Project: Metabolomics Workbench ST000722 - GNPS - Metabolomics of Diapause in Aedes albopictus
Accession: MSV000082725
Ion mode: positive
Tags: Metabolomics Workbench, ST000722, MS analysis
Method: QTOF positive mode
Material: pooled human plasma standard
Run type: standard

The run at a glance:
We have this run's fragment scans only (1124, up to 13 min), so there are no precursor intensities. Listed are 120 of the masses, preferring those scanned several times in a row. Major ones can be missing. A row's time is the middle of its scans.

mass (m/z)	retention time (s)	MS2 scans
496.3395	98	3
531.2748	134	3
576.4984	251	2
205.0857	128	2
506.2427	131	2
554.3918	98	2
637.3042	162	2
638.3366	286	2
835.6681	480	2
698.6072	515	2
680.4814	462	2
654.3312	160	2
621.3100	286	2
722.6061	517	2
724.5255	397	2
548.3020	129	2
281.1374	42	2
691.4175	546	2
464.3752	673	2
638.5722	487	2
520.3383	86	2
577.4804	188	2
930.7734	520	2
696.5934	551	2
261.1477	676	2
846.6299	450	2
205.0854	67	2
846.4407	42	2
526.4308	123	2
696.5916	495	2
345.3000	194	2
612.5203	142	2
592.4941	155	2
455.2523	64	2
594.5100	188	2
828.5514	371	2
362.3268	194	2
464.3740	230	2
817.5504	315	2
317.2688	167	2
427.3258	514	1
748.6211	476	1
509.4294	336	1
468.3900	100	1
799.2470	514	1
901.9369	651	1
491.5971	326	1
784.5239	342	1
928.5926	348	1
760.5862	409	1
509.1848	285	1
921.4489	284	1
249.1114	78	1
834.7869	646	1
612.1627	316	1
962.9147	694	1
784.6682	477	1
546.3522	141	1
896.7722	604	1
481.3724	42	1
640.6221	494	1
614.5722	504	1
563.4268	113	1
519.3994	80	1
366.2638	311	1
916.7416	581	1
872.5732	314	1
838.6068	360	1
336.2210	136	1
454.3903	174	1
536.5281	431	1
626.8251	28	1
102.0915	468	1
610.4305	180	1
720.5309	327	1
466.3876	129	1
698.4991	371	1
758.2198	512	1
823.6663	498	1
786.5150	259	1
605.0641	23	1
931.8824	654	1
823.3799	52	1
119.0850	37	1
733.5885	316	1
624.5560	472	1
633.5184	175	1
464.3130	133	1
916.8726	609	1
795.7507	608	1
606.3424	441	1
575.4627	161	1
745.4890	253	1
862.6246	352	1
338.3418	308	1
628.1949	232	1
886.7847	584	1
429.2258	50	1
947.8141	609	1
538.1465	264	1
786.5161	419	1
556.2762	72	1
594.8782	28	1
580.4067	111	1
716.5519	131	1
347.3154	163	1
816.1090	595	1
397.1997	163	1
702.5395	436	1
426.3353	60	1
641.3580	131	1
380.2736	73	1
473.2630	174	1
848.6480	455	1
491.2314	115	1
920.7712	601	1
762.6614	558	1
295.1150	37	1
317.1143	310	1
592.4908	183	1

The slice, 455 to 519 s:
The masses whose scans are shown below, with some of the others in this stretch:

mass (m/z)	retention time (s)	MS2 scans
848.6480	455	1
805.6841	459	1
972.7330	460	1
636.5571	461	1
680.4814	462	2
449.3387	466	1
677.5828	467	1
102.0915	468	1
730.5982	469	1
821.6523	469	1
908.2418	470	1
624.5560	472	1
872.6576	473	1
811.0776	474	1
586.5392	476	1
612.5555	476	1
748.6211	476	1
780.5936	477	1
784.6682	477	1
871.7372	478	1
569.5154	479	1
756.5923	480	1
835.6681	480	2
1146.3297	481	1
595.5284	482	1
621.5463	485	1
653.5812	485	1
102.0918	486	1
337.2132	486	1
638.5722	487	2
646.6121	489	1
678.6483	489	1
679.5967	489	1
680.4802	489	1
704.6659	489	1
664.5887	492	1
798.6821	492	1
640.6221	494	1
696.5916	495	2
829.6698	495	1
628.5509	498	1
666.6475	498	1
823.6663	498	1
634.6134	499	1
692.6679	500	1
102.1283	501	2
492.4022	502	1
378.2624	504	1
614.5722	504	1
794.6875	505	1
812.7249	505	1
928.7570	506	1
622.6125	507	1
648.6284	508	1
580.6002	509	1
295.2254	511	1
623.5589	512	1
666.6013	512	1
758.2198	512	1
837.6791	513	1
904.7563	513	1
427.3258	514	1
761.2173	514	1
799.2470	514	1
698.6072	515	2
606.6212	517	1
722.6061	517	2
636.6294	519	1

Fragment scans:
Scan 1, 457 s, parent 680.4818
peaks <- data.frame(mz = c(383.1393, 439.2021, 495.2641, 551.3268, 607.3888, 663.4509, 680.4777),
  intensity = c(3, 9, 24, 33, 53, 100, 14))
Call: Likely Tris(2,4-di-tert-butylphenyl)phosphate, CC(C)(C)c1ccc(OP(=O)(Oc2ccc(C(C)(C)C)cc2C(C)(C)C)Oc2ccc(C(C)(C)C)cc2C(C)(C)C)c(C(C)(C)C)c1 (C42H63O4P, [M+NH4]+). Estimated probability 0.73.
Chance of each structure for C42H63O4P [M+NH4]+: 73% Tris(2,4-di-tert-butylphenyl)phosphate, CC(C)(C)c1ccc(OP(=O)(Oc2ccc(C(C)(C)C)cc2C(C)(C)C)Oc2ccc(C(C)(C)C)cc2C(C)(C)C)c(C(C)(C)C)c1 | 4% tris(3,5-ditert-butylphenyl) phosphate, CC(C)(C)c1cc(OP(=O)(Oc2cc(C(C)(C)C)cc(C(C)(C)C)c2)Oc2cc(C(C)(C)C)cc(C(C)(C)C)c2)cc(C(C)(C)C)c1 | 23% none of these
Peak assignments: 439.2021: C26H32O4P+ | 495.2641: C30H40O4P+ | 551.3268: C34H48O4P+ | 607.3888: C38H56O4P+ loss of C4H11N | 663.4509: C42H64O4P+ loss of NH3 | 680.4777: C42H67NO4P+ precursor

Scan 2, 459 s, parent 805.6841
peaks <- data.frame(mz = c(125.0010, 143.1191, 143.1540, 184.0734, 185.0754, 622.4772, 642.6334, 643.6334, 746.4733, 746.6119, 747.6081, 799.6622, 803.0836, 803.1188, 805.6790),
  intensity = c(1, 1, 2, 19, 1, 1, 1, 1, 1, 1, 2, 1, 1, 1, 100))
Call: Probably SM 40:0;O3, C45H93N2O7P, as [M+H]+. Estimated probability 0.78.
Peak assignments: 143.1540: C8H19N2+ | 184.0734: C5H15NO4P+ | 805.6790: C45H94N2O7P+ precursor

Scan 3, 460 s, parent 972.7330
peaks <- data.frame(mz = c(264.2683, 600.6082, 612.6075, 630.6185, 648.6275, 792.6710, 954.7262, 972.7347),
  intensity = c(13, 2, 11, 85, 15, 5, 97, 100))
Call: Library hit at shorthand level: Hex2Cer 18:1;O2/24:1 | C54H101NO13 | [M+H]+.
Peak assignments: 264.2683: C18H34N+ | 600.6082: C41H78NO+ | 612.6075: C42H78NO+ | 630.6185: C42H80NO2+ | 954.7262: C54H100NO12+ loss of H2O | 972.7347: C54H102NO13+ precursor

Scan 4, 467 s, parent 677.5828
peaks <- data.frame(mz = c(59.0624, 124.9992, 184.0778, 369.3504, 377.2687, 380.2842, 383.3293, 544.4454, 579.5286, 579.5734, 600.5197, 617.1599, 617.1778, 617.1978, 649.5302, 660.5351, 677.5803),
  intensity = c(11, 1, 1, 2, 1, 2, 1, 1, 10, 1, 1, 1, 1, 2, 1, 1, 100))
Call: Tentative composition C41H77N2O5+. Another ion of the same compound would help confirm this.

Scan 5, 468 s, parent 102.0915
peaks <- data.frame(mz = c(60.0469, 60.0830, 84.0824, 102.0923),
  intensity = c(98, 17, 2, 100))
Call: Tentative composition C5H12NO+.

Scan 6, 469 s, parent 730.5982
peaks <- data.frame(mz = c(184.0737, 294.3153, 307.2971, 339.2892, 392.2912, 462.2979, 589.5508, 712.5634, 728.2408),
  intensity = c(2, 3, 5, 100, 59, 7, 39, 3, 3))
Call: Candidate ion formulas, none certain: C45H80NO6+, score 0.50. The first would be C45H76O6 as [M+NH4]+. Assuming C45H80NO6+: assigned ions: 589.5508 C39H73O3+, 339.2892 C21H39O3+, 307.2971 C21H39O+. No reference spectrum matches.

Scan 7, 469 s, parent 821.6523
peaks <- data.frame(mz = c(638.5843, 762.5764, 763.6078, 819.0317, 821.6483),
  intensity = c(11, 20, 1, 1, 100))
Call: Likely formula C46H91N2O6P ([M+Na]+, ion C46H91N2NaO6P+). Estimated probability 0.98.
Peak assignments: 762.5764: C43H82NNaO6P+ loss of C3H9N | 821.6483: C46H91N2NaO6P+ precursor

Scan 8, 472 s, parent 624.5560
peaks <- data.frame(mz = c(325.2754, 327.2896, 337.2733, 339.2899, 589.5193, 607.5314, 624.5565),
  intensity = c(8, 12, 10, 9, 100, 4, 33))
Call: Tentative composition C38H74NO5+.
Peak assignments: 327.2896: C20H39O3+ | 337.2733: C21H37O3+ | 339.2899: C21H39O3+ | 589.5193: C38H69O4+ loss of H2O + NH3 | 607.5314: C38H71O5+ loss of NH3 | 624.5565: C38H74NO5+ precursor

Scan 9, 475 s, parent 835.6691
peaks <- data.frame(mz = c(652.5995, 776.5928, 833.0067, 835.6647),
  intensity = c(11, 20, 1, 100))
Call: Probably SM 42:2;O2, C47H93N2O6P, as [M+Na]+. Estimated probability 0.78.
Peak assignments: 776.5928: C44H84NNaO6P+ loss of C3H9N | 835.6647: C47H93N2NaO6P+ precursor

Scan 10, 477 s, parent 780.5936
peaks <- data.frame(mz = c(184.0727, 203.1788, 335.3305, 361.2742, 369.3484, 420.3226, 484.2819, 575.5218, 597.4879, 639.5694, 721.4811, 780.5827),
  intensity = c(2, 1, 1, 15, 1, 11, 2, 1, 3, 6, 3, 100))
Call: The ion is C45H83NO7P+. Estimated probability 1.00. Likely class: Glycerophospholipids.
Peak assignments: 184.0727: C5H15NO4P+ | 203.1788: C15H23+ | 335.3305: C23H43O+ | 361.2742: C23H37O3+ | 484.2819: C25H43NO6P+ | 639.5694: C43H75O3+ | 780.5827: C45H83NO7P+ precursor

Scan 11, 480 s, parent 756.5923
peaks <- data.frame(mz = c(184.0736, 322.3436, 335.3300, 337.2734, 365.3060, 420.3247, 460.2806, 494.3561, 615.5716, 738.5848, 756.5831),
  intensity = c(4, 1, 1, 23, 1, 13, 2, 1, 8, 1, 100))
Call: The ion is C43H83NO7P+. Estimated probability 1.00.
Peak assignments: 184.0736: C5H15NO4P+ | 335.3300: C23H43O+ | 337.2734: C21H37O3+ | 420.3247: C22H47NO4P+ | 460.2806: C23H43NO6P+ | 615.5716: C41H75O3+ | 756.5831: C43H83NO7P+ precursor

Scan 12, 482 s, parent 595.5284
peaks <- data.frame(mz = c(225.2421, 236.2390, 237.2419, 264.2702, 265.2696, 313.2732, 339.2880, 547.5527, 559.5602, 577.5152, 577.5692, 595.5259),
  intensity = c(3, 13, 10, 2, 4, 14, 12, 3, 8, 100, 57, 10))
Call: Likely formula C37H70O5 ([M+H]+, ion C37H71O5+). Estimated probability 1.00.
Peak assignments: 313.2732: C19H37O3+ | 339.2880: C21H39O3+ | 577.5152: C37H69O4+ loss of H2O | 595.5259: C37H71O5+ precursor

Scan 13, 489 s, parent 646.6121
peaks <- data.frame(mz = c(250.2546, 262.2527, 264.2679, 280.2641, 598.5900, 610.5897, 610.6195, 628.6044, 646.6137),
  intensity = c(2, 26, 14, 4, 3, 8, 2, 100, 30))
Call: The ion is C42H80NO3+. Estimated probability 0.99. Likely class: Sphingolipids.
Peak assignments: 262.2527: C18H32N+ | 264.2679: C18H34N+ | 280.2641: C18H34NO+ | 610.5897: C42H76NO+ loss of 2 H2O | 628.6044: C42H78NO2+ loss of H2O | 646.6137: C42H80NO3+ precursor

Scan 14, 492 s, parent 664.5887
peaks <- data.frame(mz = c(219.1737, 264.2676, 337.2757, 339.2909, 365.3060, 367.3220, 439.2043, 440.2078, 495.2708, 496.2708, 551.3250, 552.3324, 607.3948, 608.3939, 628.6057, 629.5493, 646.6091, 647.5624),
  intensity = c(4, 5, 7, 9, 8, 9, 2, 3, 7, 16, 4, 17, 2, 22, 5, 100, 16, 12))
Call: Likely formula C41H74O5 ([M+NH4]+, ion C41H78NO5+). Estimated probability 0.99.
Peak assignments: 264.2676: C18H34N+ | 339.2909: C21H39O3+ | 365.3060: C23H41O3+ | 367.3220: C23H43O3+ | 629.5493: C41H73O4+ loss of H2O + NH3 | 647.5624: C41H75O5+ loss of NH3

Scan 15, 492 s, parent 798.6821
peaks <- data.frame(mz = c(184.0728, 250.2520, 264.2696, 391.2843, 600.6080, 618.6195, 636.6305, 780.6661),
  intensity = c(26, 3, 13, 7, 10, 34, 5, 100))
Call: Likely formula C47H91NO8 ([M+H]+, ion C47H92NO8+). Estimated probability 0.98.
Peak assignments: 264.2696: C18H34N+ | 391.2843: C24H39O4+ | 600.6080: C41H78NO+ | 618.6195: C41H80NO2+ | 636.6305: C41H82NO3+ | 780.6661: C47H90NO7+ loss of H2O

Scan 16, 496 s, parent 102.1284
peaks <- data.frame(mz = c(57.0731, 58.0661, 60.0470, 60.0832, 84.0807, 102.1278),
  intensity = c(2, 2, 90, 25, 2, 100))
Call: Tentative composition C6H16N+.

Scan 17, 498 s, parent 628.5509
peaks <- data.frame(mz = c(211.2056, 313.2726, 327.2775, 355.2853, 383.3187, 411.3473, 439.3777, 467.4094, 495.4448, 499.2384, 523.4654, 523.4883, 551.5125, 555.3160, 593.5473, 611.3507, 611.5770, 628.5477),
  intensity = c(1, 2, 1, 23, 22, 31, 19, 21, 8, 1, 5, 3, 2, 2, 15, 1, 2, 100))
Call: The ion is C37H74NO6+. Estimated probability 1.00.
Peak assignments: 313.2726: C19H37O3+ | 355.2853: C21H39O4+ | 411.3473: C25H47O4+ | 439.3777: C27H51O4+ | 467.4094: C29H55O4+ | 495.4448: C34H57NO+• | 628.5477: C37H74NO6+ precursor

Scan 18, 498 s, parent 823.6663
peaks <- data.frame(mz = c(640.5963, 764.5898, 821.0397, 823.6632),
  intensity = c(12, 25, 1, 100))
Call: Likely formula C46H93N2O6P ([M+Na]+, ion C46H93N2NaO6P+). Estimated probability 0.99. Likely class: Sphingolipids.
Peak assignments: 764.5898: C43H84NNaO6P+ loss of C3H9N | 823.6632: C46H93N2NaO6P+ precursor

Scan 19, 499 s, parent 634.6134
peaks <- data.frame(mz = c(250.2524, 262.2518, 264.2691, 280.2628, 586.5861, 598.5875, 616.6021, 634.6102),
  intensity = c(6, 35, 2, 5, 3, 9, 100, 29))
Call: Likely formula C41H79NO3 ([M+H]+, ion C41H80NO3+). Estimated probability 0.99.
Peak assignments: 250.2524: C17H32N+ | 262.2518: C18H32N+ | 280.2628: C18H34NO+ | 598.5875: C41H76NO+ loss of 2 H2O | 616.6021: C41H78NO2+ loss of H2O | 634.6102: C41H80NO3+ precursor

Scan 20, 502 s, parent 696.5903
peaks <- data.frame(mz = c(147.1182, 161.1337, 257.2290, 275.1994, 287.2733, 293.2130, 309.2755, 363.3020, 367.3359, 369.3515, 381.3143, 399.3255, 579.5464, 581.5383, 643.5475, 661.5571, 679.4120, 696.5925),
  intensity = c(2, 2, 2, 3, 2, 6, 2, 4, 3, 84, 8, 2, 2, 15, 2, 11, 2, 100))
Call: Likely formula C45H74O4 ([M+NH4]+, ion C45H78NO4+). Estimated probability 0.91.
Peak assignments: 363.3020: C27H39+ | 369.3515: C27H45+ | 381.3143: C27H41O+ | 661.5571: C45H73O3+ loss of H2O + NH3 | 696.5925: C45H78NO4+ precursor

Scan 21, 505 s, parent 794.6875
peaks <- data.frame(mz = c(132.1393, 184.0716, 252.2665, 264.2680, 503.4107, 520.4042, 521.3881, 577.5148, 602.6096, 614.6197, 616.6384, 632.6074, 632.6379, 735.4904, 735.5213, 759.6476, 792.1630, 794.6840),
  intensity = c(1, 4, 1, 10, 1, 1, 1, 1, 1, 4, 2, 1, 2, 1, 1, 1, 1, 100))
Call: Precursor loses H2O + NH3 to 759.6476, C6H10O5 to 632.6379. Formula: undetermined. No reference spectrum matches.

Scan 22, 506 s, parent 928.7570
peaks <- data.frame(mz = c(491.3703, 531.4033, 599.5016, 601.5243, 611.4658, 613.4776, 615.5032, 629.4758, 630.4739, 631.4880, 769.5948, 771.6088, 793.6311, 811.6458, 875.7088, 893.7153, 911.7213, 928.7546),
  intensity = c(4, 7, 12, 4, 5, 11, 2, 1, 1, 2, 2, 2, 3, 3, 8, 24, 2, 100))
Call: Tentative composition C57H102NO8+. Estimated probability 0.90.
Peak assignments: 491.3703: C30H51O5+ | 531.4033: C33H55O5+ | 599.5016: C39H67O4+ | 611.4658: C39H63O5+ | 613.4776: C39H65O5+ | 629.4758: C39H65O6+ | 630.4739: C38H64NO6+ | 631.4880: C39H67O6+ | 769.5948: C48H81O7+ | 771.6088: C48H83O7+ | 811.6458: C51H87O7+ | 875.7088: C57H95O6+ loss of 2 H2O + NH3 | 928.7546: C57H102NO8+ precursor

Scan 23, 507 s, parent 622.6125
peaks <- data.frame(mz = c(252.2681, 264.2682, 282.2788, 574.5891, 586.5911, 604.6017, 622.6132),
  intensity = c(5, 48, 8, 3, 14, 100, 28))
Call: The fragments point to ceramide: Cer 18:1;O2/22:0, C40H79NO3, [M+H]+. Double-bond positions are not determined.
Peak assignments: 252.2681: C17H34N+ | 264.2682: C18H34N+ | 282.2788: C18H36NO+ | 586.5911: C40H76NO+ loss of 2 H2O | 604.6017: C40H78NO2+ loss of H2O | 622.6132: C40H80NO3+ precursor

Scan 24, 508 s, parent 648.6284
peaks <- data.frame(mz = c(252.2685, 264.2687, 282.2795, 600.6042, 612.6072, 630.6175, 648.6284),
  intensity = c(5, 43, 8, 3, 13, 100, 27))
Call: The fragments point to ceramide: Cer 18:1;O2/24:1, C42H81NO3, [M+H]+.
Peak assignments: 252.2685: C17H34N+ | 264.2687: C18H34N+ | 282.2795: C18H36NO+ | 612.6072: C42H78NO+ loss of 2 H2O | 630.6175: C42H80NO2+ loss of H2O | 648.6284: C42H82NO3+ precursor

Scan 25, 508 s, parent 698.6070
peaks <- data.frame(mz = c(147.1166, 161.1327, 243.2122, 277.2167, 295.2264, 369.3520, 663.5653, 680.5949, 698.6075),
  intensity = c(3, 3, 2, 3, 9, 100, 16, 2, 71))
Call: Likely formula C45H76O4 ([M+NH4]+, ion C45H80NO4+). Estimated probability 0.99.
Peak assignments: 295.2264: C18H31O3+ | 369.3520: C27H45+ | 698.6075: C45H80NO4+ precursor

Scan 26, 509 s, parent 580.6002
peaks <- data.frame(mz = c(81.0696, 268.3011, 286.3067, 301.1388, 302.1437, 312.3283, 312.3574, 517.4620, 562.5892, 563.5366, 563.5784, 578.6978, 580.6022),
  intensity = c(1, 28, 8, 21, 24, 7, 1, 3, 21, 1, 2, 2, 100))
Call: Likely formula C38H77NO2 ([M+H]+, ion C38H78NO2+).

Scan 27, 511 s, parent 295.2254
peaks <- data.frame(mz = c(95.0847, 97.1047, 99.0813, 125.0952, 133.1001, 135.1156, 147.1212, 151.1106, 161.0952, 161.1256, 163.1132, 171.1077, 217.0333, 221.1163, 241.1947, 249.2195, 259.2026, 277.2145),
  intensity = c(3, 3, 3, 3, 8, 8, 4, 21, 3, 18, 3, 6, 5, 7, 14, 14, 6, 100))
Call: [M+H]+ of C18H30O3. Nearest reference: FA 18:3;O; the fit is partial.
Peak assignments: 135.1156: C10H15+ | 151.1106: C10H15O+ | 241.1947: C18H25+ loss of 3 H2O | 249.2195: C17H29O+ loss of CH2O2 | 277.2145: C18H29O2+ loss of H2O

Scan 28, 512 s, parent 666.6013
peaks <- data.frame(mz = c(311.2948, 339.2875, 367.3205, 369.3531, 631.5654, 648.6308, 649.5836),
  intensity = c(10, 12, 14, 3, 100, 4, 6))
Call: Likely formula C41H76O5 ([M+NH4]+, ion C41H80NO5+). Estimated probability 0.98.
Peak assignments: 311.2948: C20H39O2+ | 339.2875: C21H39O3+ | 367.3205: C23H43O3+ | 631.5654: C41H75O4+ loss of H2O + NH3

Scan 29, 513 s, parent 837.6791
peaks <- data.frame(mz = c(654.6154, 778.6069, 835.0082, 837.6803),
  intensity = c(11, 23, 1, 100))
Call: Lipid SM 42:1;O2 (C47H95N2O6P, [M+Na]+); chains and positions are not fixed. Estimated probability 0.94.
Peak assignments: 778.6069: C44H86NNaO6P+ loss of C3H9N | 837.6803: C47H95N2NaO6P+ precursor

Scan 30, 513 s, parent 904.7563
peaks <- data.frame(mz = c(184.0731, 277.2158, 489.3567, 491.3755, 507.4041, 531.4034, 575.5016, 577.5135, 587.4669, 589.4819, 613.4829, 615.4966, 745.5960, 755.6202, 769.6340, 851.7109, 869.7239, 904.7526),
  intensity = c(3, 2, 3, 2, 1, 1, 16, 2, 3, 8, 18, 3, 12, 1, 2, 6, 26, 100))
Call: Likely formula C55H98O8 ([M+NH4]+, ion C55H102NO8+). Estimated probability 0.98.
Peak assignments: 277.2158: C18H29O2+ | 489.3567: C30H49O5+ | 507.4041: C31H55O5+ | 531.4034: C33H55O5+ | 575.5016: C37H67O4+ | 587.4669: C37H63O5+ | 589.4819: C37H65O5+ | 615.4966: C39H67O5+ | 745.5960: C46H81O7+ | 851.7109: C55H95O6+ loss of 2 H2O + NH3 | 869.7239: C55H97O7+ loss of H2O + NH3 | 904.7526: C55H102NO8+ precursor

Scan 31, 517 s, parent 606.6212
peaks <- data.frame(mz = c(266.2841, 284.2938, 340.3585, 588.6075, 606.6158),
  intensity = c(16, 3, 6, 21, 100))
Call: The ion is C40H80NO2+. Estimated probability 1.00.
Chance of each structure for C40H79NO2 [M+H]+: 43% N-[(E,2S,3R)-3-hydroxyoctadec-4-en-2-yl]docosanamide, CCCCCCCCCCCCCC=CC(O)C(C)NC(=O)CCCCCCCCCCCCCCCCCCCCC | 3% CCCCCCCCCCCCCC=CC(O)CCNC(=O)CCCCCCCCCCCCCCCCCCCCC (in silico) | 3% CCCCCCCCCCCCCC=CCC(CO)NC(=O)CCCCCCCCCCCCCCCCCCCCC (in silico) | 51% none of these
Peak assignments: 266.2841: C18H36N+ | 284.2938: C18H38NO+ | 340.3585: C22H46NO+ | 588.6075: C40H78NO+ loss of H2O | 606.6158: C40H80NO2+ precursor

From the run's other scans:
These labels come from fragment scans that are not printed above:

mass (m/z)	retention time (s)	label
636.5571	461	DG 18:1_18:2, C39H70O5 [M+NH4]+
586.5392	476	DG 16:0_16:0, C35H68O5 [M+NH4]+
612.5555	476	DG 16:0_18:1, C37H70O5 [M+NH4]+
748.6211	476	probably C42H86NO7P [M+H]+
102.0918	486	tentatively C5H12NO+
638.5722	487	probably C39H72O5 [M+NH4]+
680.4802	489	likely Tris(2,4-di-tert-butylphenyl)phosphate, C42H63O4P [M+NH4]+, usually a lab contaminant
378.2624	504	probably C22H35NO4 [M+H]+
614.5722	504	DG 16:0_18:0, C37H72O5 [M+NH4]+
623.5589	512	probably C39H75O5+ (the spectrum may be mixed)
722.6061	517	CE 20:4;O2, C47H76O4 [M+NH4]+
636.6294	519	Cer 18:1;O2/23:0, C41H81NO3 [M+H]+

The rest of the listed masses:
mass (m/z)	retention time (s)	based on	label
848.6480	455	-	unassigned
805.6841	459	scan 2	likely SM 40:0;O3, C45H93N2O7P [M+H]+
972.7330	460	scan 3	putatively Hex2Cer 18:1;O2/24:1, C54H101NO13 [M+H]+
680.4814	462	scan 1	likely Tris(2,4-di-tert-butylphenyl)phosphate, C42H63O4P [M+NH4]+, usually a lab contaminant
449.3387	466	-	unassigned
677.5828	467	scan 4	tentatively C41H77N2O5+
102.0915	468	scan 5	tentatively C5H12NO+
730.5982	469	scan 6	unassigned
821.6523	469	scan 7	probably C46H91N2O6P [M+Na]+
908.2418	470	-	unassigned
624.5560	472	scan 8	tentatively C38H74NO5+
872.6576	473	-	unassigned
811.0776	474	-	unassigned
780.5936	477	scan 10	C45H83NO7P+
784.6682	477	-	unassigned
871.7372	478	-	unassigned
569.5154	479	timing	probably [M+H]+ of the molecule that gives 586.5392 (DG 16:0_16:0)
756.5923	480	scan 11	C43H83NO7P+
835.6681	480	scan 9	likely SM 42:2;O2, C47H93N2O6P [M+Na]+
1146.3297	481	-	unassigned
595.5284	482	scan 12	probably C37H70O5 [M+H]+
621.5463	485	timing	probably [M+H]+ of the molecule that gives 638.5722 (C39H72O5)
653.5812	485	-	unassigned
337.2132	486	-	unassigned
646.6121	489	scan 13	C42H80NO3+
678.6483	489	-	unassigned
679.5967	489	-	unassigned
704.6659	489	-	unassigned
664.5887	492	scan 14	probably C41H74O5 [M+NH4]+
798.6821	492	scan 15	probably C47H91NO8 [M+H]+
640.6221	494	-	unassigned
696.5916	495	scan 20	probably C45H74O4 [M+NH4]+
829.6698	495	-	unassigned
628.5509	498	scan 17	C37H74NO6+
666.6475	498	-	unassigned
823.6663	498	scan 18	probably C46H93N2O6P [M+Na]+
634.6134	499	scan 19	probably C41H79NO3 [M+H]+
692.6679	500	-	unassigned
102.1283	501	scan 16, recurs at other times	tentatively C6H16N+ (perhaps background, or a peak's tail)
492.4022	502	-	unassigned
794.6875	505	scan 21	unassigned
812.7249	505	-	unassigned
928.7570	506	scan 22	tentatively C57H102NO8+
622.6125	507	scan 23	Cer 18:1;O2/22:0, C40H79NO3 [M+H]+
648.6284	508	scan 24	Cer 18:1;O2/24:1, C42H81NO3 [M+H]+
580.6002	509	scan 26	probably C38H77NO2 [M+H]+
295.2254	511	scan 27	tentatively FA 18:3;O or an isomer, C18H30O3 [M+H]+
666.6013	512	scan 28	probably C41H76O5 [M+NH4]+
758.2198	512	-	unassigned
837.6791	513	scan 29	SM 42:1;O2, C47H95N2O6P [M+Na]+
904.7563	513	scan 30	probably C55H98O8 [M+NH4]+
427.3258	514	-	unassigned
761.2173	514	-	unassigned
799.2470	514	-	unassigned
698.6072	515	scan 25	probably C45H76O4 [M+NH4]+
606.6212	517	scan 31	C40H80NO2+

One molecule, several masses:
- At 476 s, 2 masses probably come from one molecule, DG 16:0_16:0 (C35H68O5): 586.5392 [M+NH4]+ and 569.5154 [M+H]+.
- At 487 s, 2 masses probably come from one molecule, C39H72O5: 638.5722 [M+NH4]+ and 621.5463 [M+H]+.